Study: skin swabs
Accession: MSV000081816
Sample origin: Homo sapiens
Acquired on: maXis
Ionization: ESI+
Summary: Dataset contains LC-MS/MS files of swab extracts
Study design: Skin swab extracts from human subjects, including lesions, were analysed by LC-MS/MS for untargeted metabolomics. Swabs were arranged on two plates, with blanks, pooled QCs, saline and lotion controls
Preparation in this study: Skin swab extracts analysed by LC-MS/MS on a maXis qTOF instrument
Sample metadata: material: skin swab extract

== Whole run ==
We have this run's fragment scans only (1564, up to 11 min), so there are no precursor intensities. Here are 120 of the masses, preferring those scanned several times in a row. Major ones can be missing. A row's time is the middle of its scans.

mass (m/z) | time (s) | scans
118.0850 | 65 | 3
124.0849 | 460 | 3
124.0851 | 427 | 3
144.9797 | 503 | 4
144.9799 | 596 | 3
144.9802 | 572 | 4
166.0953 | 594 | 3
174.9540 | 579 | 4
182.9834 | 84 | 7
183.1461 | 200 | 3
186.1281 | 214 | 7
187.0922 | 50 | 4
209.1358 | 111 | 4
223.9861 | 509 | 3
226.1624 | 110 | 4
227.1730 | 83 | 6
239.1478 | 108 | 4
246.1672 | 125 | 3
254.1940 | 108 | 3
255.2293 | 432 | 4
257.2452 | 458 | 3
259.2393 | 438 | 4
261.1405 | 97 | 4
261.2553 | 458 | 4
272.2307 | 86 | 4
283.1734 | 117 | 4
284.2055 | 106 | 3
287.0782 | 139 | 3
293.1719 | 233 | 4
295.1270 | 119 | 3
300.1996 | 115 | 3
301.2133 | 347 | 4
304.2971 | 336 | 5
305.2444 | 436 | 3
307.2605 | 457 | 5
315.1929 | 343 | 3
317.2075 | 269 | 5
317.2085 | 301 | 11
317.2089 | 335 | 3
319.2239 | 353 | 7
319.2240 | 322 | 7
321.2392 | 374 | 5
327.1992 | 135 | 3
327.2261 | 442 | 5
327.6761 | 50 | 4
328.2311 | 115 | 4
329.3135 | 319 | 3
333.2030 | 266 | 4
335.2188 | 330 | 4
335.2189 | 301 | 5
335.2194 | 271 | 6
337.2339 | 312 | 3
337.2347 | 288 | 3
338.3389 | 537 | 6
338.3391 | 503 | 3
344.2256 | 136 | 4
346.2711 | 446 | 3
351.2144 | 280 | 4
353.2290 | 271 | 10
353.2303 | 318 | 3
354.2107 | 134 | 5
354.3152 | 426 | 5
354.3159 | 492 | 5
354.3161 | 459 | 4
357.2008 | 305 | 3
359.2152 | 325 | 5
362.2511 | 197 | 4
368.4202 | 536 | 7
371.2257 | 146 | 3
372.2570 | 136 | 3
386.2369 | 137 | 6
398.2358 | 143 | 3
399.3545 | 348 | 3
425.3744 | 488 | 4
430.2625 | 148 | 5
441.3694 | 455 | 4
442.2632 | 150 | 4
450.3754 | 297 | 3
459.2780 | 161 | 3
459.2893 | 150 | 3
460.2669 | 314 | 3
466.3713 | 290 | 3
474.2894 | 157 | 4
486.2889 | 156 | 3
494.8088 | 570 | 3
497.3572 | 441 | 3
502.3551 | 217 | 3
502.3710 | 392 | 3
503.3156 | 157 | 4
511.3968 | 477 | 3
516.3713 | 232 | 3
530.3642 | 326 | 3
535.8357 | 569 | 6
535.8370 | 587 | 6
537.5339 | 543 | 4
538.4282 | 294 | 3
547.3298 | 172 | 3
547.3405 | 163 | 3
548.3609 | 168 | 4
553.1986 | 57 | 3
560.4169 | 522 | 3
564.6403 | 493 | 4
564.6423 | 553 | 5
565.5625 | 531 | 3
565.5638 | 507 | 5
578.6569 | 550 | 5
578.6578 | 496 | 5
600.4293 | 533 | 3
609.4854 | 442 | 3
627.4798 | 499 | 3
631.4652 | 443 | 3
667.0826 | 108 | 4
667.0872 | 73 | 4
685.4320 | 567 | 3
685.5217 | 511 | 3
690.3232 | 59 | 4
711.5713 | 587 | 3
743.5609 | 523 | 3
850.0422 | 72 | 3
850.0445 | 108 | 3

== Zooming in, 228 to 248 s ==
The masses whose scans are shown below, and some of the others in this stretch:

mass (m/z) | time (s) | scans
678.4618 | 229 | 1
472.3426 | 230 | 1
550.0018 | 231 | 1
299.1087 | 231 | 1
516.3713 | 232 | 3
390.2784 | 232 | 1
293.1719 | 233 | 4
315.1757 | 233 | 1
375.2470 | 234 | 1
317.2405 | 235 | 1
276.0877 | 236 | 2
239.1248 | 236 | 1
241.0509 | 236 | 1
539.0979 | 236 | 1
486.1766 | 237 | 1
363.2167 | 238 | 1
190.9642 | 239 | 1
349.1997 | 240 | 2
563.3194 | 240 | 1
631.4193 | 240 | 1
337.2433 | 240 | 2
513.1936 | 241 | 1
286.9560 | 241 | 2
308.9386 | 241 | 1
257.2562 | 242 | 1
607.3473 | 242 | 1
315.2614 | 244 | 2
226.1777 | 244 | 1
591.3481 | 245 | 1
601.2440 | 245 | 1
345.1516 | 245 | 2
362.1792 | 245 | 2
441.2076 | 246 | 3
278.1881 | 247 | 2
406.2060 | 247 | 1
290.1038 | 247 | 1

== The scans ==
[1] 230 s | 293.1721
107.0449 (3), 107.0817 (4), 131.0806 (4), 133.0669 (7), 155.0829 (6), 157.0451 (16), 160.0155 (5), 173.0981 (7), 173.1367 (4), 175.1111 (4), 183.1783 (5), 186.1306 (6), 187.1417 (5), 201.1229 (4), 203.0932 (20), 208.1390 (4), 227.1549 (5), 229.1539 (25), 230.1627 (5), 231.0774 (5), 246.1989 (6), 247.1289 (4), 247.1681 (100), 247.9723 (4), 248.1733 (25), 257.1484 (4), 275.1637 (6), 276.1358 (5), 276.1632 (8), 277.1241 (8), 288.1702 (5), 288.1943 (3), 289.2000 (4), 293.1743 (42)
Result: Ion C17H25O4+, likely [M+H]+ of C17H24O4; structure open. This scan alone may not settle the call. Confidence 0.77.
Assigned peaks:
175.1111 C12H15O+ (C5H10O3 lost)
247.1681 C16H23O2+ (CH2O2 lost)
275.1637 C17H23O3+ (H2O lost)
293.1743 C17H25O4+ precursor

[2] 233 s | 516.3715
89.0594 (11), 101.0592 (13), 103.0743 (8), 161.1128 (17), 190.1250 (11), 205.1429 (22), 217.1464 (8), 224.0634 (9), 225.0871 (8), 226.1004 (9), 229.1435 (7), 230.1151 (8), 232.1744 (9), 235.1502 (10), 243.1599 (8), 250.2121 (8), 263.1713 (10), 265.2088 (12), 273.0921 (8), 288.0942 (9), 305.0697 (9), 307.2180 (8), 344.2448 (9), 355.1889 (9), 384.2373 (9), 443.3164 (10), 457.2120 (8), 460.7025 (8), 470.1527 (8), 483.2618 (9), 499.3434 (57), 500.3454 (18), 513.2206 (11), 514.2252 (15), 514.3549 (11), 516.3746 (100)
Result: Best ion formula, uncertain: C24H54NO10+. The call may need more than this one scan.

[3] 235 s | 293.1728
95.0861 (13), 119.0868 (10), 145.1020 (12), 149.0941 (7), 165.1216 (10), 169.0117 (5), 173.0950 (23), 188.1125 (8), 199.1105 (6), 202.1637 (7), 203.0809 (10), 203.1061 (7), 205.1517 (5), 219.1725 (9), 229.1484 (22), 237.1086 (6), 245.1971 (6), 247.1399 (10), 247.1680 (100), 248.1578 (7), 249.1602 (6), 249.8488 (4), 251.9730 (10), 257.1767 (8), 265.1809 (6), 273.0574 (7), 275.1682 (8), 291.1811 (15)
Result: Best ion formula, uncertain: C17H25O4+. Confidence 0.58.
Assigned peaks:
95.0861 C7H11+ (C10H14O4 lost)
119.0868 C9H11+ (C8H14O4 lost)
145.1020 C11H13+ (C6H12O4 lost)
149.0941 C10H13O+ (C7H12O3 lost)
173.0950 C12H13O+ (C5H12O3 lost)
199.1105 C14H15O+
203.1061 C13H15O2+ (C4H10O2 lost)
219.1725 C15H23O+ (C2H2O3 lost)
247.1680 C16H23O2+ (CH2O2 lost)
265.1809 C16H25O3+ (CO lost)

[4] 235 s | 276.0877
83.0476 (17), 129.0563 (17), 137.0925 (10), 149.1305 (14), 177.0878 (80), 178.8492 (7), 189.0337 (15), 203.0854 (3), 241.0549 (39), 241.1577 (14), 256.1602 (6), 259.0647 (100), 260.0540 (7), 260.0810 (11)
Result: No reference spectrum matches. Candidate ion formulas, none certain: C14H15ClN3O+, score 0.39.

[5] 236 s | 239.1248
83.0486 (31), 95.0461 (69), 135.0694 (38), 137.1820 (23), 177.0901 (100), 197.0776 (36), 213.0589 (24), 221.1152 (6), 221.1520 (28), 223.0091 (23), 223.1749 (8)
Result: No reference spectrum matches. No formula scored well. Mass differences fit C3H6 to 197.0776.

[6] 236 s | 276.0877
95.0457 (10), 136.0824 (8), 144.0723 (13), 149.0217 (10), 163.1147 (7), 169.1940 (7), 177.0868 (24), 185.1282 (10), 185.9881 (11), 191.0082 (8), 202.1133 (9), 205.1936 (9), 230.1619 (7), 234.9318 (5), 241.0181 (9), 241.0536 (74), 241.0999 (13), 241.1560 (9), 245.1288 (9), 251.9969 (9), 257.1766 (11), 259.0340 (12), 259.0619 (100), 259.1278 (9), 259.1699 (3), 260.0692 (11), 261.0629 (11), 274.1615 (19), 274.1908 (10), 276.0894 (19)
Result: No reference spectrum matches. No formula scored well. Mass differences fit NH3 to 259.0619.

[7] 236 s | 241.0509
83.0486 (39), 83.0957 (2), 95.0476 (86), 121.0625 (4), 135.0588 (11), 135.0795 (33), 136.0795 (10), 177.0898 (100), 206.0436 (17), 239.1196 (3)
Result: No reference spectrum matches. Candidate ion formulas, none certain: C11H13O4S+, score 0.14.

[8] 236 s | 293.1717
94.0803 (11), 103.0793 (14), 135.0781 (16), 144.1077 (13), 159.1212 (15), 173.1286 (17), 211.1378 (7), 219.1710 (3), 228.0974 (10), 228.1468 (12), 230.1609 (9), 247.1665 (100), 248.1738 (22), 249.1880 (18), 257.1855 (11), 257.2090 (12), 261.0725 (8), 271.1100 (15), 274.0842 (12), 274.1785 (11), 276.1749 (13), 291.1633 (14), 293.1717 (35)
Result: The ion is C17H25O4+. This scan alone may not settle the call. Much of the strong signal is not assigned to this ion.

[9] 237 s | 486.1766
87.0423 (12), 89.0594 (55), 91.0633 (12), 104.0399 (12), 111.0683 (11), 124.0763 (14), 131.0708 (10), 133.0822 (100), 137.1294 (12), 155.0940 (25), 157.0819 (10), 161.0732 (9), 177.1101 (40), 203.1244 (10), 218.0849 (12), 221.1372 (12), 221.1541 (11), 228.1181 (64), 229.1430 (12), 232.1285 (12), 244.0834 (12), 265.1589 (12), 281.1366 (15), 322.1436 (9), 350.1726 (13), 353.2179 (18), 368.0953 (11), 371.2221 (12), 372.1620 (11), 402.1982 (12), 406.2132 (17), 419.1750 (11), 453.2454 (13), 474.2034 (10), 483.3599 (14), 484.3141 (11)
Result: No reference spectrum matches. No formula scored well. Low-mass fragments fit 89.0594 C4H9O2+, 87.0423 C4H7O2+.

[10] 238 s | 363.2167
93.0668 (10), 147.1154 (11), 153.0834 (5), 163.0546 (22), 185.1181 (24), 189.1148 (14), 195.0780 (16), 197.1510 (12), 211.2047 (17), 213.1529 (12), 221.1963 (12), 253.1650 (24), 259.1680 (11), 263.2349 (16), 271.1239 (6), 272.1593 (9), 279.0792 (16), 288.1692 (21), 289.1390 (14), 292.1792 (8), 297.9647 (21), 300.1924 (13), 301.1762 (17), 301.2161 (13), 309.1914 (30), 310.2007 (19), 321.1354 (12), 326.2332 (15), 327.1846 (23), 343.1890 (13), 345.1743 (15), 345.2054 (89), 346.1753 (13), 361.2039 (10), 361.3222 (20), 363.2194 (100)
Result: Best ion formula, uncertain: C21H31O5+.

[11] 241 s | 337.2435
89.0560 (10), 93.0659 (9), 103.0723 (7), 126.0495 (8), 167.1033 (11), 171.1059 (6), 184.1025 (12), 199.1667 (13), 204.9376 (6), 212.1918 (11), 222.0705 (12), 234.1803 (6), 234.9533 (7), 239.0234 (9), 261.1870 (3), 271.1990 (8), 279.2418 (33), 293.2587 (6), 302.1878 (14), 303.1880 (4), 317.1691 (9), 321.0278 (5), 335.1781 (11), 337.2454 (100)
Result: The ion is C17H34N2NaO3+. Another ion of the same compound would help confirm this.

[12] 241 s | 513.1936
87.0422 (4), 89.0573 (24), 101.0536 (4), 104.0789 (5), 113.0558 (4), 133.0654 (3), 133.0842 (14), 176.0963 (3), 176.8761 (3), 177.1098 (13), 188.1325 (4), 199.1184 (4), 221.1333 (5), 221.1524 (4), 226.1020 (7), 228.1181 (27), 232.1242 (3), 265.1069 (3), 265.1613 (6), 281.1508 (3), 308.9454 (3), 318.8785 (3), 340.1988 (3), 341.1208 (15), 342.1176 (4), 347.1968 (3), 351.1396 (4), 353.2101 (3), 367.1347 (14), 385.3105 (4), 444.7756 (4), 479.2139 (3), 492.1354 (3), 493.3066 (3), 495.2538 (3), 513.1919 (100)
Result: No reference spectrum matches. No formula scored well. Mass differences fit C6H10O4 to 367.1347, C6H10O5 to 351.1396. Low-mass fragments fit 87.0422 C4H7O2+.

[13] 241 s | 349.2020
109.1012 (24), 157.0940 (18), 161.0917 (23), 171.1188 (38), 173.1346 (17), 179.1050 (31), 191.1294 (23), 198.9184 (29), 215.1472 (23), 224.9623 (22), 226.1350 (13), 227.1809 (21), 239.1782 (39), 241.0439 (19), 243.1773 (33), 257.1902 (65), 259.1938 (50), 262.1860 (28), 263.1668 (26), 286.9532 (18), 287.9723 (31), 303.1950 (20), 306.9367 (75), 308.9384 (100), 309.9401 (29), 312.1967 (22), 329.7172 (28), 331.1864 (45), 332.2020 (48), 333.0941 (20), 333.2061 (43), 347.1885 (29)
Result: The ion is C20H29O5+. This scan alone may not settle the call. Much of the strong signal is not assigned to this ion.

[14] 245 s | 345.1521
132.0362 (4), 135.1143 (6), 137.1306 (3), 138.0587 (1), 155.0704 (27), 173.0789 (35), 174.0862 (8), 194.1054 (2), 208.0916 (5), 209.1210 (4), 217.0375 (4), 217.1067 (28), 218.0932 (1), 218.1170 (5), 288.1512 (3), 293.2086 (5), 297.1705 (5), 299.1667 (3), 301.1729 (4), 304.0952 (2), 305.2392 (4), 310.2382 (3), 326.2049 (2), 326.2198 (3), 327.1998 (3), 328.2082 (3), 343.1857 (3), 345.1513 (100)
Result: Best ion formula, uncertain: C16H25O8+. Another ion of the same compound would help confirm this. Confidence 0.61.
Assigned peaks:
137.1306 C10H17+
155.0704 C8H11O3+ (C8H14O5 lost)
173.0789 C8H13O4+ (C8H12O4 lost)
217.1067 C10H17O5+ (C6H8O3 lost)
345.1513 C16H25O8+ precursor

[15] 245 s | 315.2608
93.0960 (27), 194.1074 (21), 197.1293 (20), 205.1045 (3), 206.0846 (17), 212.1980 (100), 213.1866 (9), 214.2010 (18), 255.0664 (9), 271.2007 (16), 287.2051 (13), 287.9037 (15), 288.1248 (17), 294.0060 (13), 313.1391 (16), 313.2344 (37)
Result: Best ion formula, uncertain: C17H35N2O3+. This scan alone may not settle the call. Much of the strong signal is not assigned to this ion.

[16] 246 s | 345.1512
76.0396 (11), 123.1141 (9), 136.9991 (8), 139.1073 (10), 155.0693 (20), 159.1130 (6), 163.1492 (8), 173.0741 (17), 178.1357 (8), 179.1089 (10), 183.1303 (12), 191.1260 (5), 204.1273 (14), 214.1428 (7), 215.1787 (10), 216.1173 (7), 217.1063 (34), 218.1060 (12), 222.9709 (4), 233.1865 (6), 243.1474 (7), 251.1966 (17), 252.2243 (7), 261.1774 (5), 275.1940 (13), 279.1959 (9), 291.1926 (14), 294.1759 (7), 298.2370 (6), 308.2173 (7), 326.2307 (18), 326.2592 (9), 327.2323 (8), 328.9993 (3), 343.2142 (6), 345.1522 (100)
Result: Best ion formula, uncertain: C16H25O8+. This scan alone may not settle the call.

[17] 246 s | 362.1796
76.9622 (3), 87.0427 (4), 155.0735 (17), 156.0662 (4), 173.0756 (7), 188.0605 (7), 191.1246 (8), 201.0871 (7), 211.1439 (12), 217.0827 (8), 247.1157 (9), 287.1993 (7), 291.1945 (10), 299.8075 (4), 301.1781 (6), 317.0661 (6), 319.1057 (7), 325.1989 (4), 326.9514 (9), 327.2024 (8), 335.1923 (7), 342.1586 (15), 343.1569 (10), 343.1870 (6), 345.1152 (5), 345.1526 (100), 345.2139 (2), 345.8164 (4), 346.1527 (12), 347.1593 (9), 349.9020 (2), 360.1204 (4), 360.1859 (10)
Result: Ion C16H28NO8+, likely [M+NH4]+ of C16H24O8; structure open. This scan alone may not settle the call. Confidence 0.92.
Structure candidates for C16H24O8 [M+NH4]+, most likely first:
1,4,11,14-tetraoxacycloicosane-5,10,15,20-tetrone, O=C1CCCCC(=O)OCCOC(=O)CCCCC(=O)OCCO1, p=48%
1,6,11,16-tetraoxacycloicosane-2,5,12,15-tetrone, O=C1CCC(=O)OCCCCOC(=O)CCC(=O)OCCCCO1, p=3%
something else, p=49%
Assigned peaks:
87.0427 C4H7O2+
156.0662 C7H10NO3+
247.1157 C11H19O6+ (C5H9NO2 lost)
345.1526 C16H25O8+ (NH3 lost)
346.1527 C15H24NO8+ (CH4 lost)

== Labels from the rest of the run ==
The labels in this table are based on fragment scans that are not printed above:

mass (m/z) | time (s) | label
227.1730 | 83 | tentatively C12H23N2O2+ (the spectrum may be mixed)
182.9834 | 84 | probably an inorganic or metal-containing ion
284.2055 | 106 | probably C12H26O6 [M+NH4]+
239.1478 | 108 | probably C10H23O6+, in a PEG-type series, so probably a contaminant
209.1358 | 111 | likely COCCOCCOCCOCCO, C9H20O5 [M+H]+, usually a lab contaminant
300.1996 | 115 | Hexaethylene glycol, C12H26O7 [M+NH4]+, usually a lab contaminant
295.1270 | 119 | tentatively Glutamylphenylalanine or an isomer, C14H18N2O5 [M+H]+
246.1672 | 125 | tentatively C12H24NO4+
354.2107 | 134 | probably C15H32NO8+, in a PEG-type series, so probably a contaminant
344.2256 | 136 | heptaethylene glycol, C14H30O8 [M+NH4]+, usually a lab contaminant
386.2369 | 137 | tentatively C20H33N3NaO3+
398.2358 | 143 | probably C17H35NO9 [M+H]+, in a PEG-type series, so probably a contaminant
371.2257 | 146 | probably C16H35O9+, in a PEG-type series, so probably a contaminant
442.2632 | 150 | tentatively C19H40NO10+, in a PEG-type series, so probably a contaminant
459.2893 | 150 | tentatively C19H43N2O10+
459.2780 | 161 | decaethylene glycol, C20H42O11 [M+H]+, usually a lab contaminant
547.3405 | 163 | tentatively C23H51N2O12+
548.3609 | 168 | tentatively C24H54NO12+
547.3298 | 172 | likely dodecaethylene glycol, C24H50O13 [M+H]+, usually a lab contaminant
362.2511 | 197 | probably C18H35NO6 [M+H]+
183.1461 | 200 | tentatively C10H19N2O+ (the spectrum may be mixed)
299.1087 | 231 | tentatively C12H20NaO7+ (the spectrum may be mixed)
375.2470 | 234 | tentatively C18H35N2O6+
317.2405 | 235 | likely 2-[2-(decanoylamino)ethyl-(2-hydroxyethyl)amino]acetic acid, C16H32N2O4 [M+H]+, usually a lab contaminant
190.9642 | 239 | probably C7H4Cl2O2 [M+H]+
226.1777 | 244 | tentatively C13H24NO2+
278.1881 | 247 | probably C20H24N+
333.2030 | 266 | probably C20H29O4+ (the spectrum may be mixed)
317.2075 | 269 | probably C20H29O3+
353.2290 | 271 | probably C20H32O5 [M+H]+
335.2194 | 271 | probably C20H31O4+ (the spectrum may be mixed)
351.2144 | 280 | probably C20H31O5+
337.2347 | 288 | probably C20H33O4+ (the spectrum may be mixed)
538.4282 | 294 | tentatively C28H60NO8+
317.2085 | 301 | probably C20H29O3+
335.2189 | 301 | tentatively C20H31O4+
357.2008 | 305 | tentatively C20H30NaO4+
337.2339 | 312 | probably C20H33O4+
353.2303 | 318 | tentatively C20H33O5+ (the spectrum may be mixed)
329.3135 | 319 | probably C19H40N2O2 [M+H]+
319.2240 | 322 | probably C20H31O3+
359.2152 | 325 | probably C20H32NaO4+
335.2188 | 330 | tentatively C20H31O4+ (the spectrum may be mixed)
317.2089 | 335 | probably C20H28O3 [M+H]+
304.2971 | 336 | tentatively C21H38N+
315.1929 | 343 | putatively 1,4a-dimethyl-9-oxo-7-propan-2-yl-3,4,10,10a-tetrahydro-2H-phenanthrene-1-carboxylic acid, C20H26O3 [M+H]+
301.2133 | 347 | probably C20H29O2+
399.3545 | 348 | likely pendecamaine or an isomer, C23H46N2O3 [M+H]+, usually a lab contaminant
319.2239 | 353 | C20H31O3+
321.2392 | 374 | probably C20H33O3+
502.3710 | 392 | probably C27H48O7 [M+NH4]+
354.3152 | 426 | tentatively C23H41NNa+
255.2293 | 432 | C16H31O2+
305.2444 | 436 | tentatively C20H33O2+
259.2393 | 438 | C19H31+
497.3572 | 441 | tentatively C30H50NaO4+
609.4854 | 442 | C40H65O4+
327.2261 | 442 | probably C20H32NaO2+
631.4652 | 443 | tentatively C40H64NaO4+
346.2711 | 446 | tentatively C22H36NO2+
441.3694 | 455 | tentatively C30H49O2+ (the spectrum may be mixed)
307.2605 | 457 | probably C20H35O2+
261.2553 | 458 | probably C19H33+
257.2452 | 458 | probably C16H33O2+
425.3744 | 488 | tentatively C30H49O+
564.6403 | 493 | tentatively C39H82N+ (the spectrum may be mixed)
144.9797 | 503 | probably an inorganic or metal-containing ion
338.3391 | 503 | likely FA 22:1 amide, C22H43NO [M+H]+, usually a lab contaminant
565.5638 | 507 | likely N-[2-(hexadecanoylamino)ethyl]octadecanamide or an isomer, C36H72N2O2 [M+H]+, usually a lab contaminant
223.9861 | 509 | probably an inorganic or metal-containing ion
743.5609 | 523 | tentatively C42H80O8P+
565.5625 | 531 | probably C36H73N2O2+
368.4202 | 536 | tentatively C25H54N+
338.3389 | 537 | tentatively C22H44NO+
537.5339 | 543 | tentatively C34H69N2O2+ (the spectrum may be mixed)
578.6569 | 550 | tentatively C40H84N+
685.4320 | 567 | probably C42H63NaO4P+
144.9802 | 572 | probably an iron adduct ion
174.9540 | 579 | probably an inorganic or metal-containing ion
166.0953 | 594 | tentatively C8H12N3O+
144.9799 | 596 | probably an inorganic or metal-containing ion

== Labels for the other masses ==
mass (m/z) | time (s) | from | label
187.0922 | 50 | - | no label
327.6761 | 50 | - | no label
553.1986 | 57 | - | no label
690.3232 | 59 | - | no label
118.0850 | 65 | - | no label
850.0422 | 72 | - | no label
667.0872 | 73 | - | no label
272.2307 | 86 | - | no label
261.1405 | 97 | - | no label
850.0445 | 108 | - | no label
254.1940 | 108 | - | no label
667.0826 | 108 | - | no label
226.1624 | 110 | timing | probably [M+NH4]+ of the molecule that gives 209.1358 (likely COCCOCCOCCOCCO), usually a lab contaminant
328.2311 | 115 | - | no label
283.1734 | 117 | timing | probably [M+H]+ of the molecule that gives 300.1996 (Hexaethylene glycol), usually a lab contaminant
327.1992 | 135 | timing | probably [M+H]+ of the molecule that gives 344.2256 (heptaethylene glycol), usually a lab contaminant
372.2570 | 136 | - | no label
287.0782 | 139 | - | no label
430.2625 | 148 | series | probably a PEG-type polymer or detergent, in a series with steps of C2H4O
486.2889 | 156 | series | probably a PEG-type polymer or detergent, in a series with steps of C2H4O
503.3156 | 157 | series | probably a PEG-type polymer or detergent, in a series with steps of C2H4O
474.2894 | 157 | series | probably a PEG-type polymer or detergent, in a series with steps of C2H4O
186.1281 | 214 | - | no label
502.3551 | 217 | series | probably a PEG-type polymer or detergent, in a series with steps of C2H4O
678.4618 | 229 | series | probably a PEG-type polymer or detergent, in a series with steps of C2H4O
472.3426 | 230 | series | probably a PEG-type polymer or detergent, in a series with steps of C2H4O
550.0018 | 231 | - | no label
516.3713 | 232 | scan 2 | tentatively C24H54NO10+, in a PEG-type series, so probably a contaminant
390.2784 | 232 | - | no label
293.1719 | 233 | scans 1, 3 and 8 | probably C17H24O4 [M+H]+
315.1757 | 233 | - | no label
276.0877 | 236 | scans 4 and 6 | no label
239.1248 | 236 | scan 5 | no label
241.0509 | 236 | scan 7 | no label
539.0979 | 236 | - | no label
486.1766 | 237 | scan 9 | no label
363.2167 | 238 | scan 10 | tentatively C21H31O5+
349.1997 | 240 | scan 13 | probably C20H29O5+ (the spectrum may be mixed)
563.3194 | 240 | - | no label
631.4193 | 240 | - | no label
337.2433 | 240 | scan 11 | probably C17H34N2NaO3+
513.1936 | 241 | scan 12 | no label
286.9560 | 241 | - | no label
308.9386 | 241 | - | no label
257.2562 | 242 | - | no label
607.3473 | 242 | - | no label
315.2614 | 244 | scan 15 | tentatively C17H35N2O3+ (the spectrum may be mixed)
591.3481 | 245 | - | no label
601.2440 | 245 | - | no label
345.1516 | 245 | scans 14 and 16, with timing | probably [M+H]+ of the molecule that gives 362.1792 (C16H24O8)
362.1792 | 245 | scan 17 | probably C16H24O8 [M+NH4]+
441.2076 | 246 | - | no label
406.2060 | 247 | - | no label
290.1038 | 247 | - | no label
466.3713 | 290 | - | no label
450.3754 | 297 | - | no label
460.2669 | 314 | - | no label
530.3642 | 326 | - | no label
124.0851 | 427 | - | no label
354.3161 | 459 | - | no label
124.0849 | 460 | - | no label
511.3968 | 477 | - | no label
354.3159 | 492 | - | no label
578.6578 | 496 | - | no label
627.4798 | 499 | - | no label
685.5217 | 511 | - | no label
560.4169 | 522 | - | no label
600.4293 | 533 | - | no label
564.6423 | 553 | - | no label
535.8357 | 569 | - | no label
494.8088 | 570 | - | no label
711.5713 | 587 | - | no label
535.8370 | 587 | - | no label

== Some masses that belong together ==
- At 111 s, 2 masses probably come from one molecule, likely COCCOCCOCCOCCO (C9H20O5), usually a lab contaminant: 209.1358 [M+H]+ and 226.1624 [M+NH4]+.
- At 115 s, 2 masses probably come from one molecule, Hexaethylene glycol (C12H26O7), usually a lab contaminant: 300.1996 [M+NH4]+ and 283.1734 [M+H]+.
- At 136 s, 2 masses probably come from one molecule, heptaethylene glycol (C14H30O8), usually a lab contaminant: 344.2256 [M+NH4]+ and 327.1992 [M+H]+.
- At 245 s, 2 masses probably come from one molecule, C16H24O8: 362.1792 [M+NH4]+ and 345.1516 [M+H]+.